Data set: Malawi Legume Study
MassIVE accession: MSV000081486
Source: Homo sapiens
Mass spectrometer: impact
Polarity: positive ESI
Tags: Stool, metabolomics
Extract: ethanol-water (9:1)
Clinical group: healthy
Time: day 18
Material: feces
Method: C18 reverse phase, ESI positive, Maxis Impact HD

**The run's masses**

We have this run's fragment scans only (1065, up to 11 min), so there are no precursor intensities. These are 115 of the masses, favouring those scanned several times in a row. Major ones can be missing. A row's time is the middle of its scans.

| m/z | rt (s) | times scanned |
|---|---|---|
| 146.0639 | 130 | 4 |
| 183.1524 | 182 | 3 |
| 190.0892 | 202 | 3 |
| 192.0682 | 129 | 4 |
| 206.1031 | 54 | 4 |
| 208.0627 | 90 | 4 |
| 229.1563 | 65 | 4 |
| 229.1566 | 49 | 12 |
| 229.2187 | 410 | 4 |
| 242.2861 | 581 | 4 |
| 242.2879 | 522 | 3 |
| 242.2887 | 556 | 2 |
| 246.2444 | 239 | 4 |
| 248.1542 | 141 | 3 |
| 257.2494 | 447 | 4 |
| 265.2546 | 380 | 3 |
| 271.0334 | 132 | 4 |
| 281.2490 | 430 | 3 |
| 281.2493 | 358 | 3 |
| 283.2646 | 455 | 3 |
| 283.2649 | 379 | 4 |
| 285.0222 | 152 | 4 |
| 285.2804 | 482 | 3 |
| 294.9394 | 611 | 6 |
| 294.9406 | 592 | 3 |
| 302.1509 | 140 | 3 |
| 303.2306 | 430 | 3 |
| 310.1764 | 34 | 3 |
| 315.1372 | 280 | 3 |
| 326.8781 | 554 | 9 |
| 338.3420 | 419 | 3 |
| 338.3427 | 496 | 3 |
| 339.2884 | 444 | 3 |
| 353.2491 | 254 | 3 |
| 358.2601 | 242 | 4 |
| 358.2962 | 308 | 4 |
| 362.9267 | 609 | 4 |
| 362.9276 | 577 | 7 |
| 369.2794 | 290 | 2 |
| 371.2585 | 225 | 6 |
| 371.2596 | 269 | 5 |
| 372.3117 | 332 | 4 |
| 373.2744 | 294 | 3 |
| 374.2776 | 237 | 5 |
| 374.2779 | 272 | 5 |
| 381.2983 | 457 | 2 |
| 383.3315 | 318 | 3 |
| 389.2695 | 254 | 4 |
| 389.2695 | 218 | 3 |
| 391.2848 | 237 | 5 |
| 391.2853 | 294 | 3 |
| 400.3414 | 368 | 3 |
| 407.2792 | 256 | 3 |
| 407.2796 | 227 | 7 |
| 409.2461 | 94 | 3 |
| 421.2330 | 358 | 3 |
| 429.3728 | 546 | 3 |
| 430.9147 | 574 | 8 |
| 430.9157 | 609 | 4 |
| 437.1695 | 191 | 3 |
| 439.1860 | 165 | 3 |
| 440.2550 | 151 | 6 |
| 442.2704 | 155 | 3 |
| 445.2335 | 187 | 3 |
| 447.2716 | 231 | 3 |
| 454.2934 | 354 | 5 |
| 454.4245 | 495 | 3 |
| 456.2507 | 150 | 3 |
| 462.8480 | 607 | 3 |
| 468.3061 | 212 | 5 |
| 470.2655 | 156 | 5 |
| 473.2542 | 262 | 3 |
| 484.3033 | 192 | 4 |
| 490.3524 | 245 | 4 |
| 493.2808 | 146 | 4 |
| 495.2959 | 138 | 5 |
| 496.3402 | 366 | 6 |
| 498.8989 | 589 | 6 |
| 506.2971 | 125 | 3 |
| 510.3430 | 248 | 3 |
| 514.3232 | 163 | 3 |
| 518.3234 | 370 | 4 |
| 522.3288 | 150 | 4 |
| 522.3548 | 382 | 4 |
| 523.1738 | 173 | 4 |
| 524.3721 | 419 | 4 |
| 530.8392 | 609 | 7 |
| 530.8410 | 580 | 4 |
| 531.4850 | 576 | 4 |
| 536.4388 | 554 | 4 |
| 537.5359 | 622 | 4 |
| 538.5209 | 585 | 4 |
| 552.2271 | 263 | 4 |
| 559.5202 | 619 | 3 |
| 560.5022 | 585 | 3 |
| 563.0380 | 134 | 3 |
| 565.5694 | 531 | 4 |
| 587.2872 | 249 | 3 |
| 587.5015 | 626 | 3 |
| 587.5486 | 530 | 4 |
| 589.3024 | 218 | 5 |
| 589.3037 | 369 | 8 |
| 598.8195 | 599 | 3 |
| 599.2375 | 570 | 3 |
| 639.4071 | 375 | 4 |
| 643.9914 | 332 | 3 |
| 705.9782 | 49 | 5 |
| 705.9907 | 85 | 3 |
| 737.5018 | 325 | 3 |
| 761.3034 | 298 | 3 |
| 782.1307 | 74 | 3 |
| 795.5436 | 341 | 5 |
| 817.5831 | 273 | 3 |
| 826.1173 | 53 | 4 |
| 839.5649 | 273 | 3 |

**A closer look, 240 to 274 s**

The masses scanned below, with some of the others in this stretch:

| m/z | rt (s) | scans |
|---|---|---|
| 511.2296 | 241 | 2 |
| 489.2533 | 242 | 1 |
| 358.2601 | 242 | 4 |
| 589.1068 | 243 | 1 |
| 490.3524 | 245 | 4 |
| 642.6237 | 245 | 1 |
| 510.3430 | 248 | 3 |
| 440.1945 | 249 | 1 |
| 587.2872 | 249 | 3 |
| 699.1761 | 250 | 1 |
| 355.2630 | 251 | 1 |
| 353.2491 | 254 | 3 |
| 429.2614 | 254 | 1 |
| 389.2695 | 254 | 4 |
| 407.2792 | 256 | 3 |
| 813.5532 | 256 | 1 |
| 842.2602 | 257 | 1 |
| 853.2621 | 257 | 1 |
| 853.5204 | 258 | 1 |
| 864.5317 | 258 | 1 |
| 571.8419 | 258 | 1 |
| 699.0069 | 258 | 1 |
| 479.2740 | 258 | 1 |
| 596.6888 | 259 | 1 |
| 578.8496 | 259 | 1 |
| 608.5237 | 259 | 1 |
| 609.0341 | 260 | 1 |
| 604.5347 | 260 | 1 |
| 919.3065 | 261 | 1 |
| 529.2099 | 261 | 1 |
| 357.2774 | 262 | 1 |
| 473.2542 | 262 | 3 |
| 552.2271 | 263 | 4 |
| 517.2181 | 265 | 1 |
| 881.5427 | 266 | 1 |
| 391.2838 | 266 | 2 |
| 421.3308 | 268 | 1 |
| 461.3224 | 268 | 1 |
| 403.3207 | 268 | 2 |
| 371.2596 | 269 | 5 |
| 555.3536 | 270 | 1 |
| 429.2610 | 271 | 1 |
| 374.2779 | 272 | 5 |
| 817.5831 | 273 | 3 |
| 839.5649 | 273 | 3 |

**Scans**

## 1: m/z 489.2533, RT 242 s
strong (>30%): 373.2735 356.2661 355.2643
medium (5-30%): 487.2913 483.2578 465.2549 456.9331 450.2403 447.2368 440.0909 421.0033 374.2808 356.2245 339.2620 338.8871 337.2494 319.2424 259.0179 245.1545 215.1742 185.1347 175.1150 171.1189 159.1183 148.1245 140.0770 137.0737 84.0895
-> Composition C24H41O8S+; not identified further. This scan alone may not settle the call.

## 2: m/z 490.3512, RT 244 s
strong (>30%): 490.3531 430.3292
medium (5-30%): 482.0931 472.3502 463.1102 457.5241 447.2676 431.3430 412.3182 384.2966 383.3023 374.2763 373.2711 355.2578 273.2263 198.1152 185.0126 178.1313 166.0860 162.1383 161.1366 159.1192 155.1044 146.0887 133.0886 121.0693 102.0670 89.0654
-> Composition C29H48NO5+; not identified further. This scan alone may not settle the call.

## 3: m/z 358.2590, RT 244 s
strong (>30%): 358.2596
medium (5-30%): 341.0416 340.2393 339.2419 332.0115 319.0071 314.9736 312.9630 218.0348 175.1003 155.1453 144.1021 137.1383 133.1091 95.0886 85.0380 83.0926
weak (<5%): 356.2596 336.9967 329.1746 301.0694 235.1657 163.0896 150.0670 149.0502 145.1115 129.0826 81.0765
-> Best ion formula, uncertain: C19H36NO5+. This scan alone may not settle the call.

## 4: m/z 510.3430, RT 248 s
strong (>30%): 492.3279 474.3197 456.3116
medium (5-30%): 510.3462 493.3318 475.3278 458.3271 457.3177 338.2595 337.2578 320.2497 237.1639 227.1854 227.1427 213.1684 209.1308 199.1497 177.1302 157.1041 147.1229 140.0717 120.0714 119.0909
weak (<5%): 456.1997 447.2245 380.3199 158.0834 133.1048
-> Likely formula C28H47NO7 ([M+H]+, ion C28H48NO7+). Confidence 0.72. Class: Steroids and steroid derivatives.
Annotated peaks: m/z 140.0717 C7H10NO2+; m/z 199.1497 C15H19+; m/z 227.1427 C16H19O+; m/z 237.1639 C18H21+; m/z 337.2578 C17H37O6+; m/z 456.3116 C28H42NO4+ (loss of 3 H2O); m/z 474.3197 C28H44NO5+ (loss of 2 H2O); m/z 510.3462 C28H48NO7+ precursor

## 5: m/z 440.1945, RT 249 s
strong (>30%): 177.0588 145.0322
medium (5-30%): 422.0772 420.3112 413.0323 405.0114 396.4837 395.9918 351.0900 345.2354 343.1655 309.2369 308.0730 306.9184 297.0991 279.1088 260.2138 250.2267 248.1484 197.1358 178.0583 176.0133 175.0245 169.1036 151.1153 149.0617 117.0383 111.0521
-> Best ion formula, uncertain: C21H30NO9+. This scan alone may not settle the call. Confidence 0.60.
Annotated peaks: m/z 175.0245 C6H7O6+; m/z 248.1484 C11H22NO5+; m/z 279.1088 C11H19O8+; m/z 297.0991 C14H17O7+

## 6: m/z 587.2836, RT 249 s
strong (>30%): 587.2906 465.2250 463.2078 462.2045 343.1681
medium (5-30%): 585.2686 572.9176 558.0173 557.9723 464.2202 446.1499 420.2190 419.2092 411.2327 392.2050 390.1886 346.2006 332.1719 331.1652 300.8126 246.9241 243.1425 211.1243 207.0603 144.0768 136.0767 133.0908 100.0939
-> Likely formula C33H38N4O6 ([M+H]+, ion C33H39N4O6+). Confidence 0.88. Class: Tetrapyrroles and derivatives. This scan alone may not settle the call.
Annotated peaks: m/z 136.0767 C8H10NO+; m/z 144.0768 C5H10N3O2+; m/z 207.0603 C6H11N2O6+; m/z 211.1243 C14H15N2+; m/z 331.1652 C18H23N2O4+; m/z 346.2006 C20H28NO4+; m/z 392.2050 C21H30NO6+; m/z 411.2327 C29H31O2+; m/z 420.2190 C26H30NO4+; m/z 587.2906 C33H39N4O6+ precursor
Possible structures for C33H38N4O6 [M+H]+ (probability): C=CC1=C(C)C(Cc2[nH]c(C=c3[nH]c(=CC4=NC(=O)C(C)C4=CC)c(C)c3CCC(=O)O)c(CCC(=O)O)c2C)NC1=O (0.38); not listed (0.62)

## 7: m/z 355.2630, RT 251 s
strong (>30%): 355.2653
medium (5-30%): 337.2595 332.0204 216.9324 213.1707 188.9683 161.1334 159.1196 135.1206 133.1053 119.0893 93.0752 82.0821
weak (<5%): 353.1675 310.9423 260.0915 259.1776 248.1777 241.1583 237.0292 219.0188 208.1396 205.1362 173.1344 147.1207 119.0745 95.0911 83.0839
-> Best ion formula, uncertain: C24H35O2+.

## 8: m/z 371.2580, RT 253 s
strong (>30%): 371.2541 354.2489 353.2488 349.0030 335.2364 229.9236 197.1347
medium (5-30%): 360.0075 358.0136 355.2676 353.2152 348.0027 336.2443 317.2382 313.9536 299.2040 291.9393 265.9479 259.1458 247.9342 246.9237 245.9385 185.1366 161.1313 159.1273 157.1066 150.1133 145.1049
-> Neutral losses: H2O to 353.2488, 2 H2O to 335.2364.

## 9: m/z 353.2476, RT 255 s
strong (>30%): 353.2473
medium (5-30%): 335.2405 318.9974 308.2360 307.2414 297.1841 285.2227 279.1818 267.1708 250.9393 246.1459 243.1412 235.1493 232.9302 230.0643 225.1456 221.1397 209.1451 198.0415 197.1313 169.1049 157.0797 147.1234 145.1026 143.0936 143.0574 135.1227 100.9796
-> Best ion formula, uncertain: C24H33O2+.

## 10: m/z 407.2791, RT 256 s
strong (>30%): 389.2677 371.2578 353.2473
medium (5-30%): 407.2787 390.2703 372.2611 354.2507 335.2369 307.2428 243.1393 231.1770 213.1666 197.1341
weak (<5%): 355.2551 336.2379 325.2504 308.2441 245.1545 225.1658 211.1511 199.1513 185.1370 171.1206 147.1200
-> [M+H]+ of C24H38O5; best candidate, uncertain: 3-alpha-7-beta-12-keto, CC(CCC(=O)O)C1CCC2C3C(O)CC4CC(O)CCC4(C)C3CC(=O)C12C. Confidence 0.57. Class: Steroids and steroid derivatives.
Annotated peaks: m/z 197.1341 C15H17+; m/z 245.1545 C16H21O2+; m/z 307.2428 C23H31+; m/z 335.2369 C24H31O+; m/z 353.2473 C24H33O2+ (loss of 3 H2O); m/z 371.2578 C24H35O3+ (loss of 2 H2O); m/z 389.2677 C24H37O4+ (loss of H2O); m/z 407.2787 C24H39O5+ precursor
Possible structures for C24H38O5 [M+H]+ (probability): 3-alpha-7-beta-12-keto, CC(CCC(=O)O)C1CCC2C3C(O)CC4CC(O)CCC4(C)C3CC(=O)C12C (0.57); 3alpha,12beta-Dihydroxy-11-oxo-5beta-cholan-24-oic Acid, CC(CCC(=O)O)C1CCC2C3CCC4CC(O)CCC4(C)C3C(=O)C(O)C12C (0.05); CC(CCC(=O)O)C1CC(=O)C2C3CCC4CC(O)CCC4(C)C3CC(O)C12C (0.04); not listed (0.34)

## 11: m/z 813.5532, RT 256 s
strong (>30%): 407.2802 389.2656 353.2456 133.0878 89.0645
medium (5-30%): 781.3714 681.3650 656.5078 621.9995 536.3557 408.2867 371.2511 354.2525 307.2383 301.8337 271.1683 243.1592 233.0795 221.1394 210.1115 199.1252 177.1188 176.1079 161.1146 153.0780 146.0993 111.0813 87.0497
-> Elutes with scan 10, and the two masses fit one molecule, C24H38O5, as [M+H]+ there and [2M+H]+ here. The ion is then C48H77O10+.

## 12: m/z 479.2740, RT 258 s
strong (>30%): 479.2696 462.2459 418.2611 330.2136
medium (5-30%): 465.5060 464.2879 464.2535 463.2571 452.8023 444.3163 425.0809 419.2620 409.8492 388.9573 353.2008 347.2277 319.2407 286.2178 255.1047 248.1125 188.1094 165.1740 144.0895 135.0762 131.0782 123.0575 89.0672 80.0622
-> Neutral losses: NH3 to 462.2459. Ranked ion formulas (unconfirmed): C29H39N2O2S+, score 0.19.

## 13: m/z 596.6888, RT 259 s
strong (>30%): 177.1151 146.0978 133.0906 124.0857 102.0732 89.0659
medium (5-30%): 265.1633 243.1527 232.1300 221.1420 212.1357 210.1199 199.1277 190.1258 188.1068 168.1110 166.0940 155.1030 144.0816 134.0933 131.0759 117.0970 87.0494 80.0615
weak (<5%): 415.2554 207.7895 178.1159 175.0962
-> Unknown.

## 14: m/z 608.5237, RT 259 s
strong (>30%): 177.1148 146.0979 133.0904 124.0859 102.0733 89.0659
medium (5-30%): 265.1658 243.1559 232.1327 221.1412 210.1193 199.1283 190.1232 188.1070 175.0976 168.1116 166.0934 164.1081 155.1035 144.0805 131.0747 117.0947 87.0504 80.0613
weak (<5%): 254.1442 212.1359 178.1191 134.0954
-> Not annotated.

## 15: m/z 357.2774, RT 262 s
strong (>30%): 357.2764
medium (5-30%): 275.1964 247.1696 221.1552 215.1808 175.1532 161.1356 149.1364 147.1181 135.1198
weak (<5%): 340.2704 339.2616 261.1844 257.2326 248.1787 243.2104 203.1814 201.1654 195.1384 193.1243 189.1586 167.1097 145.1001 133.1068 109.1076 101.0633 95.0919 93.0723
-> Best ion formula, uncertain: C24H37O2+.

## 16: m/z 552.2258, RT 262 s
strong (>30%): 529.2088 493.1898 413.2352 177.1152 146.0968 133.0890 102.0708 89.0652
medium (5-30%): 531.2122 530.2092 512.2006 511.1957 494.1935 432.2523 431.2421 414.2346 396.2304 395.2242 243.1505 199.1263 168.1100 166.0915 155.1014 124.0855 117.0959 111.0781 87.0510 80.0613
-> No confident match or formula.

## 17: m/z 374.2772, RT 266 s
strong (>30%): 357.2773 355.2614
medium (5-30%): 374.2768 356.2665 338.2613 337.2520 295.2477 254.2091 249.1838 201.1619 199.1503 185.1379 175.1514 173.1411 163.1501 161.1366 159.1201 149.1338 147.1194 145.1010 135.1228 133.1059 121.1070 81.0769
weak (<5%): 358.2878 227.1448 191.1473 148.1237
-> No confident match or formula.

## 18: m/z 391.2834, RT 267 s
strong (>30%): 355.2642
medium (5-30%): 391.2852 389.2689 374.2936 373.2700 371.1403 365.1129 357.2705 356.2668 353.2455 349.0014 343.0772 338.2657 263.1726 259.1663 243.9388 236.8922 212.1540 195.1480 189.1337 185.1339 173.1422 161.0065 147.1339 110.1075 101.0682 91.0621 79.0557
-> Likely formula C24H38O4 ([M+H]+, ion C24H39O4+).

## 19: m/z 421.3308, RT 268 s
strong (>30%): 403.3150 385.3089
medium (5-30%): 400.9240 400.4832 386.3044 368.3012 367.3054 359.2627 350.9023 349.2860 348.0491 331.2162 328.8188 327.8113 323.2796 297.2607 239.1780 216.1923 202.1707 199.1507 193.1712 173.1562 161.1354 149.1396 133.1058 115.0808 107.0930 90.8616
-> Tentatively Obeticholic acid, CCC1C(O)C2C3CCC(C(C)CCC(=O)O)C3(C)CCC2C2(C)CCC(O)CC12 or a related isomer (C26H44O4, [M+H]+). Much of the strong signal is not assigned to this ion.

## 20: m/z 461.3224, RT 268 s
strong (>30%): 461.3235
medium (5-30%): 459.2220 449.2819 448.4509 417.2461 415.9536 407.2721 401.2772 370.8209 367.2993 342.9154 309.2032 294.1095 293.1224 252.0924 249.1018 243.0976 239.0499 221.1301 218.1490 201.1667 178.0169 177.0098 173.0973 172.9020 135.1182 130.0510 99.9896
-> Best ion formula, uncertain: C28H45O5+. This scan alone may not settle the call.

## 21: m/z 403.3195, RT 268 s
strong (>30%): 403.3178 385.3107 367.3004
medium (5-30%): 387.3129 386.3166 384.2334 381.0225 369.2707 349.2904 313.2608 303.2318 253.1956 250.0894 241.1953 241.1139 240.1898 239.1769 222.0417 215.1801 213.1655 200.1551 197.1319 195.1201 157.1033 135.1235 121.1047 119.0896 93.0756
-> Comes out with scan 19, and the two masses fit one molecule, C26H44O4, as [M+H]+ there and [M+H-H2O]+ here. That would make the ion C26H43O3+.
Annotated peaks: m/z 197.1319 C15H17+; m/z 213.1655 C16H21+; m/z 215.1801 C16H23+; m/z 241.1953 C18H25+; m/z 303.2318 C20H31O2+; m/z 349.2904 C26H37+ (loss of 3 H2O); m/z 367.3004 C26H39O+ (loss of 2 H2O); m/z 385.3107 C26H41O2+ (loss of H2O); m/z 403.3178 C26H43O3+ precursor

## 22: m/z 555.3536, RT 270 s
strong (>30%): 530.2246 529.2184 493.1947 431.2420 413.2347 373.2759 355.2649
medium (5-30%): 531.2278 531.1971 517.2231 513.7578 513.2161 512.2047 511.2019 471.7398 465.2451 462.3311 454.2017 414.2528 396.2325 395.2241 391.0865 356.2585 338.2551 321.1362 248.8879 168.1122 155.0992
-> Best ion formula, uncertain: C30H51O9+. This scan alone may not settle the call. Much of the strong signal is not assigned to this ion.

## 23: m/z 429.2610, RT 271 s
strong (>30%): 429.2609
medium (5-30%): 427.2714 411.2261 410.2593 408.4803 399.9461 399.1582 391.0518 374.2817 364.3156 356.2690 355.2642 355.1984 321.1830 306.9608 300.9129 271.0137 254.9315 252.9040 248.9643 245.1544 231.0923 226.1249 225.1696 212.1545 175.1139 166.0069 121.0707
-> Best ion formula, uncertain: C24H38NaO5+. This scan alone may not settle the call.

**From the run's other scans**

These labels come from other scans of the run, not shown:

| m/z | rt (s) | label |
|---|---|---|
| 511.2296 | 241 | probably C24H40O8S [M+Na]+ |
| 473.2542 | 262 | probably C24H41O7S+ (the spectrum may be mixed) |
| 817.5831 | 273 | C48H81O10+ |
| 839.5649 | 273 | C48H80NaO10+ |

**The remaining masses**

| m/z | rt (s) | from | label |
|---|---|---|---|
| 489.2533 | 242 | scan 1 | probably C24H41O8S+ |
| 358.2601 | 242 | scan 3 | tentatively C19H36NO5+ |
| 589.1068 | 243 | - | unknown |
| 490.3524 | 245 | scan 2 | probably C29H48NO5+ |
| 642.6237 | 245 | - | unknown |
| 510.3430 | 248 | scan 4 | probably C28H47NO7 [M+H]+ |
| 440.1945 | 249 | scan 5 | tentatively C21H30NO9+ |
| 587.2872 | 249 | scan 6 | probably C33H38N4O6 [M+H]+ |
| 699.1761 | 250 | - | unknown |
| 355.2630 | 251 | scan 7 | tentatively C24H35O2+ |
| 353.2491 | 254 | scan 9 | tentatively C24H33O2+ |
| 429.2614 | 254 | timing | probably [M+Na]+ of the molecule that gives 407.2792 (tentatively 3-alpha-7-beta-12-keto) |
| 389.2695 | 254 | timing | probably [M+H-H2O]+ of the molecule that gives 407.2792 (tentatively 3-alpha-7-beta-12-keto) |
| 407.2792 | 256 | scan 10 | tentatively 3-alpha-7-beta-12-keto, C24H38O5 [M+H]+ |
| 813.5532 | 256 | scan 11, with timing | probably [2M+H]+ of the molecule that gives 407.2792 (tentatively 3-alpha-7-beta-12-keto) |
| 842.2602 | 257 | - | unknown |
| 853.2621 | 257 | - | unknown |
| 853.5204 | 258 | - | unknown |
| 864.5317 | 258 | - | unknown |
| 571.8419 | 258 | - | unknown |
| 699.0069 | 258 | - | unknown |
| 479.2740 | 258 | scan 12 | unknown |
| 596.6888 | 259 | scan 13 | unknown |
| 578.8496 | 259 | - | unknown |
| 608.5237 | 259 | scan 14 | unknown |
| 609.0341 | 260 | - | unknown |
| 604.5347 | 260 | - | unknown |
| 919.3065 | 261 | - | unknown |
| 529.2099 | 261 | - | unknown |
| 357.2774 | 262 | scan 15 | tentatively C24H37O2+ |
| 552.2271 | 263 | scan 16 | unknown |
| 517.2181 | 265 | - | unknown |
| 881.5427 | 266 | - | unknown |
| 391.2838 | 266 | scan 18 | probably C24H38O4 [M+H]+ |
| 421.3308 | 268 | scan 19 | tentatively Obeticholic acid or an isomer, C26H44O4 [M+H]+ (the spectrum may be mixed) |
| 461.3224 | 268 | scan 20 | tentatively C28H45O5+ |
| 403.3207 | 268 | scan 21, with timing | probably [M+H-H2O]+ of the molecule that gives 421.3308 (tentatively Obeticholic acid or an isomer) |
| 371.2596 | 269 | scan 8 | unknown |
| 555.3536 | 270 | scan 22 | tentatively C30H51O9+ (the spectrum may be mixed) |
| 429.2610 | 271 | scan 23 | tentatively C24H38NaO5+ |
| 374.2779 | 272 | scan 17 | unknown |

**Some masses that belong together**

- At 256 s, 4 masses probably come from one molecule, tentatively 3-alpha-7-beta-12-keto (C24H38O5): 407.2792 [M+H]+, 429.2614 [M+Na]+, 389.2695 [M+H-H2O]+ and 813.5532 [2M+H]+.
- At 268 s, 2 masses probably come from one molecule, tentatively Obeticholic acid or an isomer (C26H44O4): 421.3308 [M+H]+ and 403.3207 [M+H-H2O]+.